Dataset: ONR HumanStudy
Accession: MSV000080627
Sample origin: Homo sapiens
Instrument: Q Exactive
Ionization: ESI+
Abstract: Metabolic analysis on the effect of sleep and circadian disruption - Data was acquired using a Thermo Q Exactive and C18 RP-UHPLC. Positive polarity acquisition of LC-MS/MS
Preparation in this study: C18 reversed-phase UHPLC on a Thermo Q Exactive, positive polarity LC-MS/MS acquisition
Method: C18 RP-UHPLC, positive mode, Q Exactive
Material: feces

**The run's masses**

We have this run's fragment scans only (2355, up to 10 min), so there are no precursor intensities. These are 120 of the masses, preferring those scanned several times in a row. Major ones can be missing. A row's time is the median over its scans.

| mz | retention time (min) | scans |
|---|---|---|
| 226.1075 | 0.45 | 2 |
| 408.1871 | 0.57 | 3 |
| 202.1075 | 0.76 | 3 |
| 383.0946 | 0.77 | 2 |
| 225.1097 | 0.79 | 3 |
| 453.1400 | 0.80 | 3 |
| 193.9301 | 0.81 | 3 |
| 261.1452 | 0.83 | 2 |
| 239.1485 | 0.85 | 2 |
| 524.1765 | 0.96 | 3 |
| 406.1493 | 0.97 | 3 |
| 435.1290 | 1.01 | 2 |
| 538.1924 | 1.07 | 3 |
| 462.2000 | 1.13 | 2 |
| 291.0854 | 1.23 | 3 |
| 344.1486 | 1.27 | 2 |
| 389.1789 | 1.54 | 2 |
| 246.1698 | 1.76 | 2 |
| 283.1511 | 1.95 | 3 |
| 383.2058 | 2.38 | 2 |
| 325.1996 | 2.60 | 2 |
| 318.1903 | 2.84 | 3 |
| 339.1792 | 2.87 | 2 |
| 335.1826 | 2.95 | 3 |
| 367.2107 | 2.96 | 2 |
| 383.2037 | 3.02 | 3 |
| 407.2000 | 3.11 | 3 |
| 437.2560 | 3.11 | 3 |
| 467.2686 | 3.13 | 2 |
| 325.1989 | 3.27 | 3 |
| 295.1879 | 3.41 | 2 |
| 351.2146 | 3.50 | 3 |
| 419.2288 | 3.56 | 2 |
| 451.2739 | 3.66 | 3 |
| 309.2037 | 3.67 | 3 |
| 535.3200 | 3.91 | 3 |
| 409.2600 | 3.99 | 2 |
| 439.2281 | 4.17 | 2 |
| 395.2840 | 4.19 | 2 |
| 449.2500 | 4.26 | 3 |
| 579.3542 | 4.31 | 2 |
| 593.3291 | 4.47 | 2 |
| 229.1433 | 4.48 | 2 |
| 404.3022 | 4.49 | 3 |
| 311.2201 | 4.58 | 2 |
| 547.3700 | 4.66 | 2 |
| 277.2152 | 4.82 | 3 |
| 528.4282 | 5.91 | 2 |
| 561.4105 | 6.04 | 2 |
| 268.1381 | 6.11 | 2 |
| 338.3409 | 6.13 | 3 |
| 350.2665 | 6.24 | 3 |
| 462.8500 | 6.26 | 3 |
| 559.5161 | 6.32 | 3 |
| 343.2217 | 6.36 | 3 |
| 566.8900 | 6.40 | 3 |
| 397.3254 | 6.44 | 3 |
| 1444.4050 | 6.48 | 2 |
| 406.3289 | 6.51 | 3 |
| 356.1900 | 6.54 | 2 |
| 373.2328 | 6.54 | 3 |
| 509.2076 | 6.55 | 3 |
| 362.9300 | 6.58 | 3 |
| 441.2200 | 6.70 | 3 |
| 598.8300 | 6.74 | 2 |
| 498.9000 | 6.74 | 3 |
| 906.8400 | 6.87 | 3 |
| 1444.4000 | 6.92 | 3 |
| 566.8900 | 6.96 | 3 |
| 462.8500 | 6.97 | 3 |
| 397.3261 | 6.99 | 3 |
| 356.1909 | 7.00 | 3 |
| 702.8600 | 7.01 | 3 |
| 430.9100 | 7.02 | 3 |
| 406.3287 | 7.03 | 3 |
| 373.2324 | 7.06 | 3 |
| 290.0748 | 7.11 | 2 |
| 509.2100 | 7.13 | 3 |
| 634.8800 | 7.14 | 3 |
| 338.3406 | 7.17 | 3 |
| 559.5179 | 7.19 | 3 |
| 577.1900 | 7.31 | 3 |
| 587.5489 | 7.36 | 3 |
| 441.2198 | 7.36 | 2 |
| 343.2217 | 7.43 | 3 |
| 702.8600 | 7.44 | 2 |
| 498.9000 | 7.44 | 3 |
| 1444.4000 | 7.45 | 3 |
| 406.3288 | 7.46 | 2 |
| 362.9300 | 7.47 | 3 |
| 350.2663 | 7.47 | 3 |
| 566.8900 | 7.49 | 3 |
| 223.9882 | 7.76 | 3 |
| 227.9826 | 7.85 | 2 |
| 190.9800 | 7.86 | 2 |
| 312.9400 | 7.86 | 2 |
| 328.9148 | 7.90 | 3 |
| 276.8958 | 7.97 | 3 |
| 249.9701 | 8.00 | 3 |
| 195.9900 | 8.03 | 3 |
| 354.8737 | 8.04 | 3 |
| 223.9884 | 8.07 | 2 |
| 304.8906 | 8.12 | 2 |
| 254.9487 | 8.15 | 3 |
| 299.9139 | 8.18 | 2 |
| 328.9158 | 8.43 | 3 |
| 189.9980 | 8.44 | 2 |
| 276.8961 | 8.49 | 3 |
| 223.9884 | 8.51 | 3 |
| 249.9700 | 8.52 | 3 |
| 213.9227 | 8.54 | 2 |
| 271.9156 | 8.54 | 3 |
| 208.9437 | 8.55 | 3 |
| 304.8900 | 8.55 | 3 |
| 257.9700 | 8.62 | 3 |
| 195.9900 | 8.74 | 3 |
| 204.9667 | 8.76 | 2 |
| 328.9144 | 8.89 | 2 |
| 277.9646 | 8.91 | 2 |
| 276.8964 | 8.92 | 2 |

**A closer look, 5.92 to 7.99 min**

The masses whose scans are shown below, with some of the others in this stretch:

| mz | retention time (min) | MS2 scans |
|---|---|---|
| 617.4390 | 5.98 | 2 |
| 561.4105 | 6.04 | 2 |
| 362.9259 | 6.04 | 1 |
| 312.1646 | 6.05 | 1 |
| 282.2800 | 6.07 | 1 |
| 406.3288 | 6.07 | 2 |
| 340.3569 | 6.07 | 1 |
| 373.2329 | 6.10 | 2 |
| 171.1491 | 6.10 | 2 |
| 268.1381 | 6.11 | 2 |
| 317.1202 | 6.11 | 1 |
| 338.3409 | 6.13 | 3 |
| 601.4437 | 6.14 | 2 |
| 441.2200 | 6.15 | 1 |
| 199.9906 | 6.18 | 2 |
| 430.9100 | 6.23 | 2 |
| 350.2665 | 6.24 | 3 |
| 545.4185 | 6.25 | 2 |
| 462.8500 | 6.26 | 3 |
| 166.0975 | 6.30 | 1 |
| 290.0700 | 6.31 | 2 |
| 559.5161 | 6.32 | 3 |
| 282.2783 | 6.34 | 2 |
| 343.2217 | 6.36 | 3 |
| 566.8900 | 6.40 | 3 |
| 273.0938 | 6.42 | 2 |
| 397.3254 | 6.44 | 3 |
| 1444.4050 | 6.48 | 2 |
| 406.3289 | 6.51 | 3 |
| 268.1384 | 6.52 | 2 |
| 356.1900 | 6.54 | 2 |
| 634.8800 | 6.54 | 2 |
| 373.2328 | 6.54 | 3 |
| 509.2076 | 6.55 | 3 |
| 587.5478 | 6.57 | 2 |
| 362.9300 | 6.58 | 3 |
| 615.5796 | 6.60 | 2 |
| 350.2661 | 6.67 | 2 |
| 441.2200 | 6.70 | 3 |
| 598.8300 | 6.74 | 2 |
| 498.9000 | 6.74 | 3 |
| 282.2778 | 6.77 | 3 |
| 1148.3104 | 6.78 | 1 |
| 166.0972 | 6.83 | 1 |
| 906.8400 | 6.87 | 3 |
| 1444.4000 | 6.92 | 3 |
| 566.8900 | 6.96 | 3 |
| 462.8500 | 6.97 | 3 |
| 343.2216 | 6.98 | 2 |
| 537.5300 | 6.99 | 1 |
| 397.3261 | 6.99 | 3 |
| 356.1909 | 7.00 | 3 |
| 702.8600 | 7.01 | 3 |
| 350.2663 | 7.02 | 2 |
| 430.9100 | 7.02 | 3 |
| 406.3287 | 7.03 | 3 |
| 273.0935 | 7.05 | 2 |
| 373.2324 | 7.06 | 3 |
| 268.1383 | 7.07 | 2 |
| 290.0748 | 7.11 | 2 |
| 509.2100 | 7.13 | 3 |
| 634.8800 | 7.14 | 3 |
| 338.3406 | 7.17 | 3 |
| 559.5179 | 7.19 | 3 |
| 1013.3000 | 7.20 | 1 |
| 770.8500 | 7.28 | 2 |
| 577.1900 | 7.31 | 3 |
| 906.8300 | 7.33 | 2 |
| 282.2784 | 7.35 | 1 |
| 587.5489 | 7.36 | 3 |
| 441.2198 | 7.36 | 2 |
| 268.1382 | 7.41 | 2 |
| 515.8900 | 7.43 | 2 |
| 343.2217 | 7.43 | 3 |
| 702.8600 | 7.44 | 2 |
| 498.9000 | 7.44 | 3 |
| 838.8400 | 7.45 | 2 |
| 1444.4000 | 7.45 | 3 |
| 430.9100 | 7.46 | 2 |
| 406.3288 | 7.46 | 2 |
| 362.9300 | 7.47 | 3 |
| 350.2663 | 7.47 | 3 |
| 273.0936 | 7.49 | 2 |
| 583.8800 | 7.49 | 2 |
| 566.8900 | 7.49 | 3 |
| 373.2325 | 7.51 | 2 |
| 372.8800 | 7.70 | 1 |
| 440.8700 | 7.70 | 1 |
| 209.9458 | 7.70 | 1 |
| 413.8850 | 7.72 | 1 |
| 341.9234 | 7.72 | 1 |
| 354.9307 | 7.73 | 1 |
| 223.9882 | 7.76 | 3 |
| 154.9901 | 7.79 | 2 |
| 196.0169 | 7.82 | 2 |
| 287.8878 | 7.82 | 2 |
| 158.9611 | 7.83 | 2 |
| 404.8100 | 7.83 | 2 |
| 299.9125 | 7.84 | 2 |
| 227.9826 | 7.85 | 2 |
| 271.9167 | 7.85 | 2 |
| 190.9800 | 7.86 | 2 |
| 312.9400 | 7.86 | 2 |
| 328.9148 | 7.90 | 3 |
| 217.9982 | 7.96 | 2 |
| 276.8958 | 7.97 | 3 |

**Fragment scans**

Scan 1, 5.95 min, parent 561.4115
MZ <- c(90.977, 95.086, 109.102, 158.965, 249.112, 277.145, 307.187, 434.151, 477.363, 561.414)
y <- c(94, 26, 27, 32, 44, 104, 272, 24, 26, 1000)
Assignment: Ion formula probably C32H58NaO6+. This ion alone may not settle the call.
Fragment ions:
  561.414: C32H58NaO6+ (precursor)
  307.187: C16H28NaO4+
  277.145: C16H21O4+
  249.112: C14H17O4+
  109.102: C8H13+
  95.086: C7H11+

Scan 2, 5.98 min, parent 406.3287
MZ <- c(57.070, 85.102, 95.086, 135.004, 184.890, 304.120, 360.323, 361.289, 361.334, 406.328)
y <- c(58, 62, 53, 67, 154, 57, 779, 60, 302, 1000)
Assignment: Ion formula probably C25H44NO3+. A better scan would help confirm this.
Possible structures for C25H43NO3 [M+H]+ (probability):
  2-amino-3-(4-hexadecoxyphenyl)propanoic acid, CCCCCCCCCCCCCCCCOc1ccc(CC(N)C(=O)O)cc1: 0.13
  2-(hexadecylamino)-3-(4-hydroxyphenyl)propanoic acid, CCCCCCCCCCCCCCCCNC(Cc1ccc(O)cc1)C(=O)O: 0.06
  other: 0.81
Fragment ions:
  406.328: C25H44NO3+ (precursor)
  360.323: C24H42NO+ (CH2O2 lost)
  95.086: C7H11+
  85.102: C6H13+
  57.070: C4H9+

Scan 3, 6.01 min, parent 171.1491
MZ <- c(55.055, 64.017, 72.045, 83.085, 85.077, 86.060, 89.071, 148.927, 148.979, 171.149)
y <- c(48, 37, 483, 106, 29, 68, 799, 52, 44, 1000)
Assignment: Ion C9H19N2O+, likely [M+H]+ of C9H18N2O; structure open.
Possible structures for C9H18N2O [M+H]+ (probability):
  3-Cyclohexyl-1,1-dimethylurea, CN(C)C(=O)NC1CCCCC1: 0.27
  other: 0.73
Fragment ions:
  171.149: C9H19N2O+ (precursor)
  89.071: C3H9N2O+ (C6H10 lost)
  86.060: C4H8NO+ (C5H11N lost)
  83.085: C6H11+ (C3H8N2O lost)
  72.045: C3H6NO+ (C6H13N lost)
  55.055: C4H7+

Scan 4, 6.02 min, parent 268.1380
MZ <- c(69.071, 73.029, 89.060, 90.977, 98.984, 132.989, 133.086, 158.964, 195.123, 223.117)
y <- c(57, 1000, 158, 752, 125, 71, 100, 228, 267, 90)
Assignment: Ion formula probably C10H22NO7+. A better scan would help confirm this.
Fragment ions:
  223.117: C9H19O6+ (CH3NO lost)
  195.123: C8H19O5+ (C2H3NO2 lost)
  133.086: C6H13O3+
  89.060: C4H9O2+
  73.029: C3H5O2+
  69.071: C5H9+

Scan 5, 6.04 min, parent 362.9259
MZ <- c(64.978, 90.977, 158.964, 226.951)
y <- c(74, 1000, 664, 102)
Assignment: Likely salt cluster ion.

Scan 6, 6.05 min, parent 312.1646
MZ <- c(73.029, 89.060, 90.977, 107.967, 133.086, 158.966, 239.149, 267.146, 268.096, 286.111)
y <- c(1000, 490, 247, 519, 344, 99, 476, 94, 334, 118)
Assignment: Ion C12H26NO8+, likely [M+NH4]+ of C12H22O8; structure open.
Possible structures for C12H22O8 [M+NH4]+ (probability):
  O=COCCOCCOCCOCCOCCOC=O (in silico): 0.16
  O=C(O)CCOCCOCCOCCOCCC(=O)O: 0.05
  other: 0.79
Fragment ions:
  239.149: C10H23O6+ (C2H3NO2 lost)
  133.086: C6H13O3+
  89.060: C4H9O2+
  73.029: C3H5O2+

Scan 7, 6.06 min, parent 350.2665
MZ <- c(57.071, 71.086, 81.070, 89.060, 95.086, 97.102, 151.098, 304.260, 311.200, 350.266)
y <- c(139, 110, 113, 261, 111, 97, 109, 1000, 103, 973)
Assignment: Mass differences fit CH2O2 to 304.260. By mass alone: 97.102 C7H13+, 95.086 C7H11+, 89.060 C4H9O2+, 81.070 C6H9+, 71.086 C5H11+, 57.071 C4H9+. Commonly read as 89.060 (polyethylene glycol unit), though other structures fit.

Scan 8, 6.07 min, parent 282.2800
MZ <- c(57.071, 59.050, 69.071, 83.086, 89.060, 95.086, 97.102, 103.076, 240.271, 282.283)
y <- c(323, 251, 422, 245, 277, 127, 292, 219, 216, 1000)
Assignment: Mass differences fit C2H2O to 240.271. By mass alone: 97.102 C7H13+, 95.086 C7H11+, 83.086 C6H11+, 69.071 C5H9+, 59.050 C3H7O+, 57.071 C4H9+.

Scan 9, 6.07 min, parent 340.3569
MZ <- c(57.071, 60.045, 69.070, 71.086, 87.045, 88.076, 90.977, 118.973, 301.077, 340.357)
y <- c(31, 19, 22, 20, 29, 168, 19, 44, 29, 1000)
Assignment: Ion C22H46NO+, likely [M+H]+ of C22H45NO; structure open.
Possible structures for C22H45NO [M+H]+ (probability):
  Docosanamide, CCCCCCCCCCCCCCCCCCCCCC(N)=O: 0.34
  other: 0.66
Fragment ions:
  340.357: C22H46NO+ (precursor)
  88.076: C4H10NO+
  71.086: C5H11+
  69.070: C5H9+
  60.045: C2H6NO+
  57.071: C4H9+

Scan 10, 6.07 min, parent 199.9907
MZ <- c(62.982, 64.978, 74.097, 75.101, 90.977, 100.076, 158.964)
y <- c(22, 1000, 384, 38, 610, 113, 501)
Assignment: Likely inorganic or metal-containing ion.

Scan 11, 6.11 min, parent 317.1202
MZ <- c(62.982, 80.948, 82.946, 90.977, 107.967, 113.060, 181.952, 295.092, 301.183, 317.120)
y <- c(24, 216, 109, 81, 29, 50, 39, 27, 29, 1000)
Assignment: Ion formula probably C12H22NaO8+. This ion alone may not settle the call.

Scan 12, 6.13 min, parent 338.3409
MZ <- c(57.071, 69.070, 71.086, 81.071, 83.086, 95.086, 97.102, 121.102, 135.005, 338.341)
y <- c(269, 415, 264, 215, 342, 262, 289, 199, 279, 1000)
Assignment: Level 3: C22H43NO | [M+H]+ | FA 22:1 amide or isomer. Double-bond position and branching are not determined. (fatty acid amide).
Fragment ions:
  338.341: C22H44NO+ (precursor)
  121.102: C9H13+
  97.102: C7H13+
  95.086: C7H11+
  83.086: C6H11+
  81.071: C6H9+
  71.086: C5H11+
  69.070: C5H9+
  57.071: C4H9+

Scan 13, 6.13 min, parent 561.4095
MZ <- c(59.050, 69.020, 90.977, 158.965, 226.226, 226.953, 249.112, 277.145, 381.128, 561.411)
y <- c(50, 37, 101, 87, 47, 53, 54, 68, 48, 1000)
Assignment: Ion formula probably C32H58NaO6+. This ion alone may not settle the call.

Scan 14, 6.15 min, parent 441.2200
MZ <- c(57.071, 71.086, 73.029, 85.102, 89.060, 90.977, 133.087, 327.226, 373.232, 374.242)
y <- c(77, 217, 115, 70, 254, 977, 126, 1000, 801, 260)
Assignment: By mass alone: 89.060 C4H9O2+, 85.102 C6H13+, 73.029 C3H5O2+, 71.086 C5H11+, 57.071 C4H9+. Commonly read as 89.060 (polyethylene glycol unit), though other structures fit.

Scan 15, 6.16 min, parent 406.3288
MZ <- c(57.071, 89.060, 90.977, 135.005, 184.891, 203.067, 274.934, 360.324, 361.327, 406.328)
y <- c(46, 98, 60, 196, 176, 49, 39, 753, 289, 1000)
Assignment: Ion formula probably C23H45NNaO3+. This ion alone may not settle the call.
Fragment ions:
  406.328: C23H45NNaO3+ (precursor)
  360.324: C22H43NNaO+ (CH2O2 lost)
  57.071: C4H9+

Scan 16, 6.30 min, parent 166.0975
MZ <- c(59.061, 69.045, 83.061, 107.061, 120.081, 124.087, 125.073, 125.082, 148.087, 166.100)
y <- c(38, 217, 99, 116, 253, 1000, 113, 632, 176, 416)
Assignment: Ion C8H12N3O+, likely [M+H]+ of C8H11N3O; structure open.
Possible structures for C8H11N3O [M+H]+ (probability):
  N-(2,5-dimethylpyrimidin-4-yl)acetamide, CC(=O)Nc1nc(C)ncc1C (in silico): 0.09
  CC(=O)Nc1cnc(C)nc1C (in silico): 0.04
  CC(=O)Nc1nc(C)cnc1C (in silico): 0.04
  other: 0.83
Fragment ions:
  148.087: C8H10N3+ (H2O lost)
  124.087: C6H10N3+ (C2H2O lost)
  107.061: C6H7N2+ (C2H5NO lost)
  83.061: C4H7N2+ (C4H5NO lost)
  69.045: C3H5N2+ (C5H7NO lost)

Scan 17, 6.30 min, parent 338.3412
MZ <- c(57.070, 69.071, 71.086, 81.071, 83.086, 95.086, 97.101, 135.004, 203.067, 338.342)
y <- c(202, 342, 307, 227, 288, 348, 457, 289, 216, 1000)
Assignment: Ion formula C22H44NO+; adduct and structure open.
Fragment ions:
  338.342: C22H44NO+ (precursor)
  97.101: C7H13+
  95.086: C7H11+
  83.086: C6H11+
  81.071: C6H9+
  71.086: C5H11+
  69.071: C5H9+
  57.070: C4H9+

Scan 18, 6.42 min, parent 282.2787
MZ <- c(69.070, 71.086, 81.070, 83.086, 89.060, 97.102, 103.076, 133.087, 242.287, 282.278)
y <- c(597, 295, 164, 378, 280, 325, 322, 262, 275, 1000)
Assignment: Ion formula C18H36NO+; adduct and structure open.
Fragment ions:
  282.278: C18H36NO+ (precursor)
  97.102: C7H13+
  83.086: C6H11+
  81.070: C6H9+
  71.086: C5H11+
  69.070: C5H9+

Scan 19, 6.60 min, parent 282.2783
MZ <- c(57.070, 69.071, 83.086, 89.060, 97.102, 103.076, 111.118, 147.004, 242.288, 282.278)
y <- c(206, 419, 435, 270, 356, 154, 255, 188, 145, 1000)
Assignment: Ion formula C18H36NO+; adduct and structure open.
Fragment ions:
  282.278: C18H36NO+ (precursor)
  111.118: C8H15+
  97.102: C7H13+
  83.086: C6H11+
  69.071: C5H9+
  57.070: C4H9+

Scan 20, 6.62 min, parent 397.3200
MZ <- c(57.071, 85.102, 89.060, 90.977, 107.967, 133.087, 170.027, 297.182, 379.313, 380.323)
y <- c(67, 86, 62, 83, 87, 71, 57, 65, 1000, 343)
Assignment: By mass alone: 89.060 C4H9O2+, 85.102 C6H13+, 57.071 C4H9+.

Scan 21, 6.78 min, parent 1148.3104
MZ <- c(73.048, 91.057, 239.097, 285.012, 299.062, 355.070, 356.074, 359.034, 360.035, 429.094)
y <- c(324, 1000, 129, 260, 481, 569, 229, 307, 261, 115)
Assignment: Likely siloxane background ion.

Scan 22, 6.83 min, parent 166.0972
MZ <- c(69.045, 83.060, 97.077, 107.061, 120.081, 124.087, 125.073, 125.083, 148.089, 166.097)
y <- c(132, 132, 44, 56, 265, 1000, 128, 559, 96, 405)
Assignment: Ion C8H12N3O+, likely [M+H]+ of C8H11N3O; structure open.
Possible structures for C8H11N3O [M+H]+ (probability):
  N-(2,5-dimethylpyrimidin-4-yl)acetamide, CC(=O)Nc1nc(C)ncc1C (in silico): 0.09
  CC(=O)Nc1cnc(C)nc1C (in silico): 0.04
  CC(=O)Nc1nc(C)cnc1C (in silico): 0.04
  other: 0.83
Fragment ions:
  166.097: C8H12N3O+ (precursor)
  124.087: C6H10N3+ (C2H2O lost)
  107.061: C6H7N2+ (C2H5NO lost)
  97.077: C5H9N2+ (C3H3NO lost)
  83.060: C4H7N2+ (C4H5NO lost)
  69.045: C3H5N2+ (C5H7NO lost)

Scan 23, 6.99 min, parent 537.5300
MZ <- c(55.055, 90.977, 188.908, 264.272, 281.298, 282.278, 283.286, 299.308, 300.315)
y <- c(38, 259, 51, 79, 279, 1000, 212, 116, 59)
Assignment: [M+H]+ of C34H68N2O2; a weak lead is N-[2-(hexadecanoylamino)ethyl]hexadecanamide, CCCCCCCCCCCCCCCC(=O)NCCNC(=O)CCCCCCCCCCCCCCC or something close to it. Class: Fatty Acyls.
Fragment ions:
  299.308: C18H39N2O+
  282.278: C18H36NO+

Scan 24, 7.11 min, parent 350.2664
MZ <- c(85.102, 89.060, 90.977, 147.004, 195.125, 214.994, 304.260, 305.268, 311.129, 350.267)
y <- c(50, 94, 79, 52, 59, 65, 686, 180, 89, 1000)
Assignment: Ion formula C19H37NNaO3+; adduct and structure open. This ion alone may not settle the call.
Fragment ions:
  350.267: C19H37NNaO3+ (precursor)
  304.260: C18H35NNaO+ (CH2O2 lost)
  85.102: C6H13+

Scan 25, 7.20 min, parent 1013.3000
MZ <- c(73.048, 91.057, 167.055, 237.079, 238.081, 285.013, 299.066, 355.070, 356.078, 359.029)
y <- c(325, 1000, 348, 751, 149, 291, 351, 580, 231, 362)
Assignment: Likely siloxane background ion.

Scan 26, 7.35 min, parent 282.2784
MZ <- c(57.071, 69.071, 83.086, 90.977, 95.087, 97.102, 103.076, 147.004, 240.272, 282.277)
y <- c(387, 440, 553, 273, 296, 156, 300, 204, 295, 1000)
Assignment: Ion formula C18H36NO+; adduct and structure open.
Fragment ions:
  282.277: C18H36NO+ (precursor)
  97.102: C7H13+
  95.087: C7H11+
  83.086: C6H11+
  69.071: C5H9+
  57.071: C4H9+

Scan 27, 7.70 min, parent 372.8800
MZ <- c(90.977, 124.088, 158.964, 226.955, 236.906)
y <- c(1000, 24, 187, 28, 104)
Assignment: Likely inorganic or metal-containing ion.

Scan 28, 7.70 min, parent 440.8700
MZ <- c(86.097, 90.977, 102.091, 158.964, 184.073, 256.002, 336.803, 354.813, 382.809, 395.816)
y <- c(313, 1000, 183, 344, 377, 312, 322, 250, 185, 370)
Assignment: By mass alone: 86.097 C5H12N+.

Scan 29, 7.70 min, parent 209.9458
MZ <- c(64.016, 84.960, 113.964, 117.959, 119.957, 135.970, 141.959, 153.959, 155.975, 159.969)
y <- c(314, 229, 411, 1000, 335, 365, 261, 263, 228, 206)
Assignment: Likely inorganic or metal-containing ion.

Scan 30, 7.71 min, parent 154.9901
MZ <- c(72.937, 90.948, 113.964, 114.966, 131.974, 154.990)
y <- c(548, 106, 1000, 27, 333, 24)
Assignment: Likely inorganic or metal-containing ion.

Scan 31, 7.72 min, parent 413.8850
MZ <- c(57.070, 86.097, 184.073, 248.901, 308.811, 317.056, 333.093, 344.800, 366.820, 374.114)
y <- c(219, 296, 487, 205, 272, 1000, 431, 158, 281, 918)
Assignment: Likely inorganic or metal-containing ion. A better scan would help confirm this.

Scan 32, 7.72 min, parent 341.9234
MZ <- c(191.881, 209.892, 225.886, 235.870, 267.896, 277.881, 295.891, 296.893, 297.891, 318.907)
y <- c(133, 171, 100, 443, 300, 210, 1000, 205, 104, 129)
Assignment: Likely inorganic or metal-containing ion.

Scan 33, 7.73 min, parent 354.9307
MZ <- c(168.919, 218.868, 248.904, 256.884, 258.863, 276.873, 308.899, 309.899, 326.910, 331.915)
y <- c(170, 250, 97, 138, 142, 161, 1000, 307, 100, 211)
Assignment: Likely inorganic or metal-containing ion.

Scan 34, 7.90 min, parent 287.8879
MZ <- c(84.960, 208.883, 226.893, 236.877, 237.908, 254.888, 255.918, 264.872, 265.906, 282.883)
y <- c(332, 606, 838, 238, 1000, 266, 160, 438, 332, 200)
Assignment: Likely inorganic or metal-containing ion.

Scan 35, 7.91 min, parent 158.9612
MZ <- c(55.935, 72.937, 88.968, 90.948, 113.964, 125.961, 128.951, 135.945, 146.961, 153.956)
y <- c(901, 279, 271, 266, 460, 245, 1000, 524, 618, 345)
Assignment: Likely inorganic or metal-containing ion.

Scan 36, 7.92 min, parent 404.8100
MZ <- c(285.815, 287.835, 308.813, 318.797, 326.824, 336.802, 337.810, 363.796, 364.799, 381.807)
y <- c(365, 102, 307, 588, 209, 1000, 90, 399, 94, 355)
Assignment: Likely inorganic or metal-containing ion.

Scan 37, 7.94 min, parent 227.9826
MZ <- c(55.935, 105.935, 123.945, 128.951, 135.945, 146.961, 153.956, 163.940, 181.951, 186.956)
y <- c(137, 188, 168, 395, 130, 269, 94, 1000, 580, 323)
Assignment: Likely inorganic or metal-containing ion.

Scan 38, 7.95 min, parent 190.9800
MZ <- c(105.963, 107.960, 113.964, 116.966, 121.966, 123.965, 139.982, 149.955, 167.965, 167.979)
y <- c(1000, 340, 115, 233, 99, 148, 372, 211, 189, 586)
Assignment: Likely inorganic or metal-containing ion.

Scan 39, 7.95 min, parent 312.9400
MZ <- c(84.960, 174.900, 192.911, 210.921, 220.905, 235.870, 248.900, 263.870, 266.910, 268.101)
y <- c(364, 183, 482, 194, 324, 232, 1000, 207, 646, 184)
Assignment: Likely inorganic or metal-containing ion.

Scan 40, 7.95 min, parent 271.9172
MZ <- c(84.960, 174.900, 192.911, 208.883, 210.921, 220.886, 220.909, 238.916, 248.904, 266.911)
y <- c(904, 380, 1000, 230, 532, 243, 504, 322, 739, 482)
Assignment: Likely inorganic or metal-containing ion.

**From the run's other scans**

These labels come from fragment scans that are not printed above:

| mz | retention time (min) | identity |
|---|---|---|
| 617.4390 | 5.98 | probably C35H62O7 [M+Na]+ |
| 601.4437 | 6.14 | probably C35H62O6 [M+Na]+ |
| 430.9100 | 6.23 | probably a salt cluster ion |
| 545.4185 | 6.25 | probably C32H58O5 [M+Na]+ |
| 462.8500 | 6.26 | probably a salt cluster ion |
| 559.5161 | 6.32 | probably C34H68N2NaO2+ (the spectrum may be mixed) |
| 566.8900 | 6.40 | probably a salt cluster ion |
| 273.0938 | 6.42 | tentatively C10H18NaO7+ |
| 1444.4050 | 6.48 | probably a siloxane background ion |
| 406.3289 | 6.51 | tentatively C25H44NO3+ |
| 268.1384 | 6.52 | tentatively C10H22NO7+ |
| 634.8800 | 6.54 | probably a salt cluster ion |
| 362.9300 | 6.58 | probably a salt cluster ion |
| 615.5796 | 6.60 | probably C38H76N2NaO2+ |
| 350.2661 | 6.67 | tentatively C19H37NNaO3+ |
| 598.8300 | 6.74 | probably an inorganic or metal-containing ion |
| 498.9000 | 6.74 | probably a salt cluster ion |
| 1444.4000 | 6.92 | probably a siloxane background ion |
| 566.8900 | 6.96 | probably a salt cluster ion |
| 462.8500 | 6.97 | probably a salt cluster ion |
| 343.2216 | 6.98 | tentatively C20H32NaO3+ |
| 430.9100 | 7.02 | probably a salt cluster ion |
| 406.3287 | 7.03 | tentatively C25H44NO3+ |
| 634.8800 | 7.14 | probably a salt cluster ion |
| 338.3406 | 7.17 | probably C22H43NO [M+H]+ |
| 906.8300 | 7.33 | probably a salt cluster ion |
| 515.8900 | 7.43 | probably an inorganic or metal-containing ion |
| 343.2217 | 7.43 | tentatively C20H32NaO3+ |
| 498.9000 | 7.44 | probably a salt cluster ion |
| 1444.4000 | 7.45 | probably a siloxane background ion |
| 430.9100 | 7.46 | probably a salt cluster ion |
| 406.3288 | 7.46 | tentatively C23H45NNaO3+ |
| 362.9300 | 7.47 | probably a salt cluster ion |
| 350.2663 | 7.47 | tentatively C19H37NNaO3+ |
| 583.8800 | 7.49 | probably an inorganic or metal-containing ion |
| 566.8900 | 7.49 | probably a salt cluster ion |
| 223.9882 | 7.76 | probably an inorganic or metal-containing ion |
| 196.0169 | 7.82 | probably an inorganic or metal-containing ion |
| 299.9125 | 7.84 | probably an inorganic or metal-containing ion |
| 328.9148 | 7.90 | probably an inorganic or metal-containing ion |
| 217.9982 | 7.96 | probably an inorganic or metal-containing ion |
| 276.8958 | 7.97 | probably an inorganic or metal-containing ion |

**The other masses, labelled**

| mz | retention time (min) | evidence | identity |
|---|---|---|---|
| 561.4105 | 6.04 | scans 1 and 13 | tentatively C32H58NaO6+ |
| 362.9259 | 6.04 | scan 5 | probably a salt cluster ion |
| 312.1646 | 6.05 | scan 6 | probably C12H22O8 [M+NH4]+ |
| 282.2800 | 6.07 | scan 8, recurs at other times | unknown (perhaps background, or a peak's tail) |
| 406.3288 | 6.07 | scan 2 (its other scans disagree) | tentatively C25H44NO3+ |
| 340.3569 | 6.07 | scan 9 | probably C22H45NO [M+H]+ |
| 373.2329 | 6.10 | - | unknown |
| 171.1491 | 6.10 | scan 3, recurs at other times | probably C9H18N2O [M+H]+ (perhaps background, or a peak's tail) |
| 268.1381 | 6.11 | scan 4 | tentatively C10H22NO7+ |
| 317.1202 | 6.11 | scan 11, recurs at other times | tentatively C12H22NaO8+ (perhaps background, or a peak's tail) |
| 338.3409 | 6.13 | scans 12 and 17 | tentatively FA 22:1 amide or an isomer, C22H43NO [M+H]+, usually a lab contaminant |
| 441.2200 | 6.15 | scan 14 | unknown |
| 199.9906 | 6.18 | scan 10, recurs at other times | probably an inorganic or metal-containing ion (perhaps background, or a peak's tail) |
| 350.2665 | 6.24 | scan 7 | unknown |
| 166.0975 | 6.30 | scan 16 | probably C8H11N3O [M+H]+ |
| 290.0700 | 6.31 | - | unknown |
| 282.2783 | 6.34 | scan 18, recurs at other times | C18H36NO+ (perhaps background, or a peak's tail) |
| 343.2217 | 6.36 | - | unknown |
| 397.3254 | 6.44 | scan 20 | unknown |
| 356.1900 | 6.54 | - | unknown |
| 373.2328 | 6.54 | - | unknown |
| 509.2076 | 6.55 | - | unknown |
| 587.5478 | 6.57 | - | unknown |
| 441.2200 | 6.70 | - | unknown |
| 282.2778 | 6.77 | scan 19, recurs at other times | C18H36NO+ (perhaps background, or a peak's tail) |
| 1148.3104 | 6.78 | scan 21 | probably a siloxane background ion |
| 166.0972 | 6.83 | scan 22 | probably C8H11N3O [M+H]+ |
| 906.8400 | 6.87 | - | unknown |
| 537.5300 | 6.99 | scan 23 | tentatively N-[2-(hexadecanoylamino)ethyl]hexadecanamide or an isomer, C34H68N2O2 [M+H]+, usually a lab contaminant |
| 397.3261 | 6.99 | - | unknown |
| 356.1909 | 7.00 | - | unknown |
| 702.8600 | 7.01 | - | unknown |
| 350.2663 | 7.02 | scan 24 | probably C19H37NNaO3+ |
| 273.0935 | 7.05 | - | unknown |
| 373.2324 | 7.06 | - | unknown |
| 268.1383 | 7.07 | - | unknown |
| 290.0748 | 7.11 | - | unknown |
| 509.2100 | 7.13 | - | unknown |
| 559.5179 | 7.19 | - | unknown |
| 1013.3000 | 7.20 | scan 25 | probably a siloxane background ion |
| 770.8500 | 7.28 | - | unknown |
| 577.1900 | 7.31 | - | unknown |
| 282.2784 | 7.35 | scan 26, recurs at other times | C18H36NO+ (perhaps background, or a peak's tail) |
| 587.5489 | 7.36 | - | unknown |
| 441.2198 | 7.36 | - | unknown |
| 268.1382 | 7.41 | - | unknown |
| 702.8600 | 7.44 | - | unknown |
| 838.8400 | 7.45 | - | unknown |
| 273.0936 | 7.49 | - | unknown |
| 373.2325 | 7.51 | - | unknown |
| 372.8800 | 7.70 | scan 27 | probably an inorganic or metal-containing ion |
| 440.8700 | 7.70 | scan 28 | unknown |
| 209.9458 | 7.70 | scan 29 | probably an inorganic or metal-containing ion |
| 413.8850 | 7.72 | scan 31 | probably an inorganic or metal-containing ion |
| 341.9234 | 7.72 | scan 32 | probably an inorganic or metal-containing ion |
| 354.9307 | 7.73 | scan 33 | probably an inorganic or metal-containing ion |
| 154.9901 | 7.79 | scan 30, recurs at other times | probably an inorganic or metal-containing ion (perhaps background, or a peak's tail) |
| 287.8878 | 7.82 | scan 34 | probably an inorganic or metal-containing ion |
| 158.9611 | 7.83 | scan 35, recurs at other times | probably an inorganic or metal-containing ion (perhaps background, or a peak's tail) |
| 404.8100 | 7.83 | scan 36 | probably an inorganic or metal-containing ion |
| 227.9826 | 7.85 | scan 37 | probably an inorganic or metal-containing ion |
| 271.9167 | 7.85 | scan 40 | probably an inorganic or metal-containing ion |
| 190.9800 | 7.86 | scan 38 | probably an inorganic or metal-containing ion |
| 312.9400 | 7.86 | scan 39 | probably an inorganic or metal-containing ion |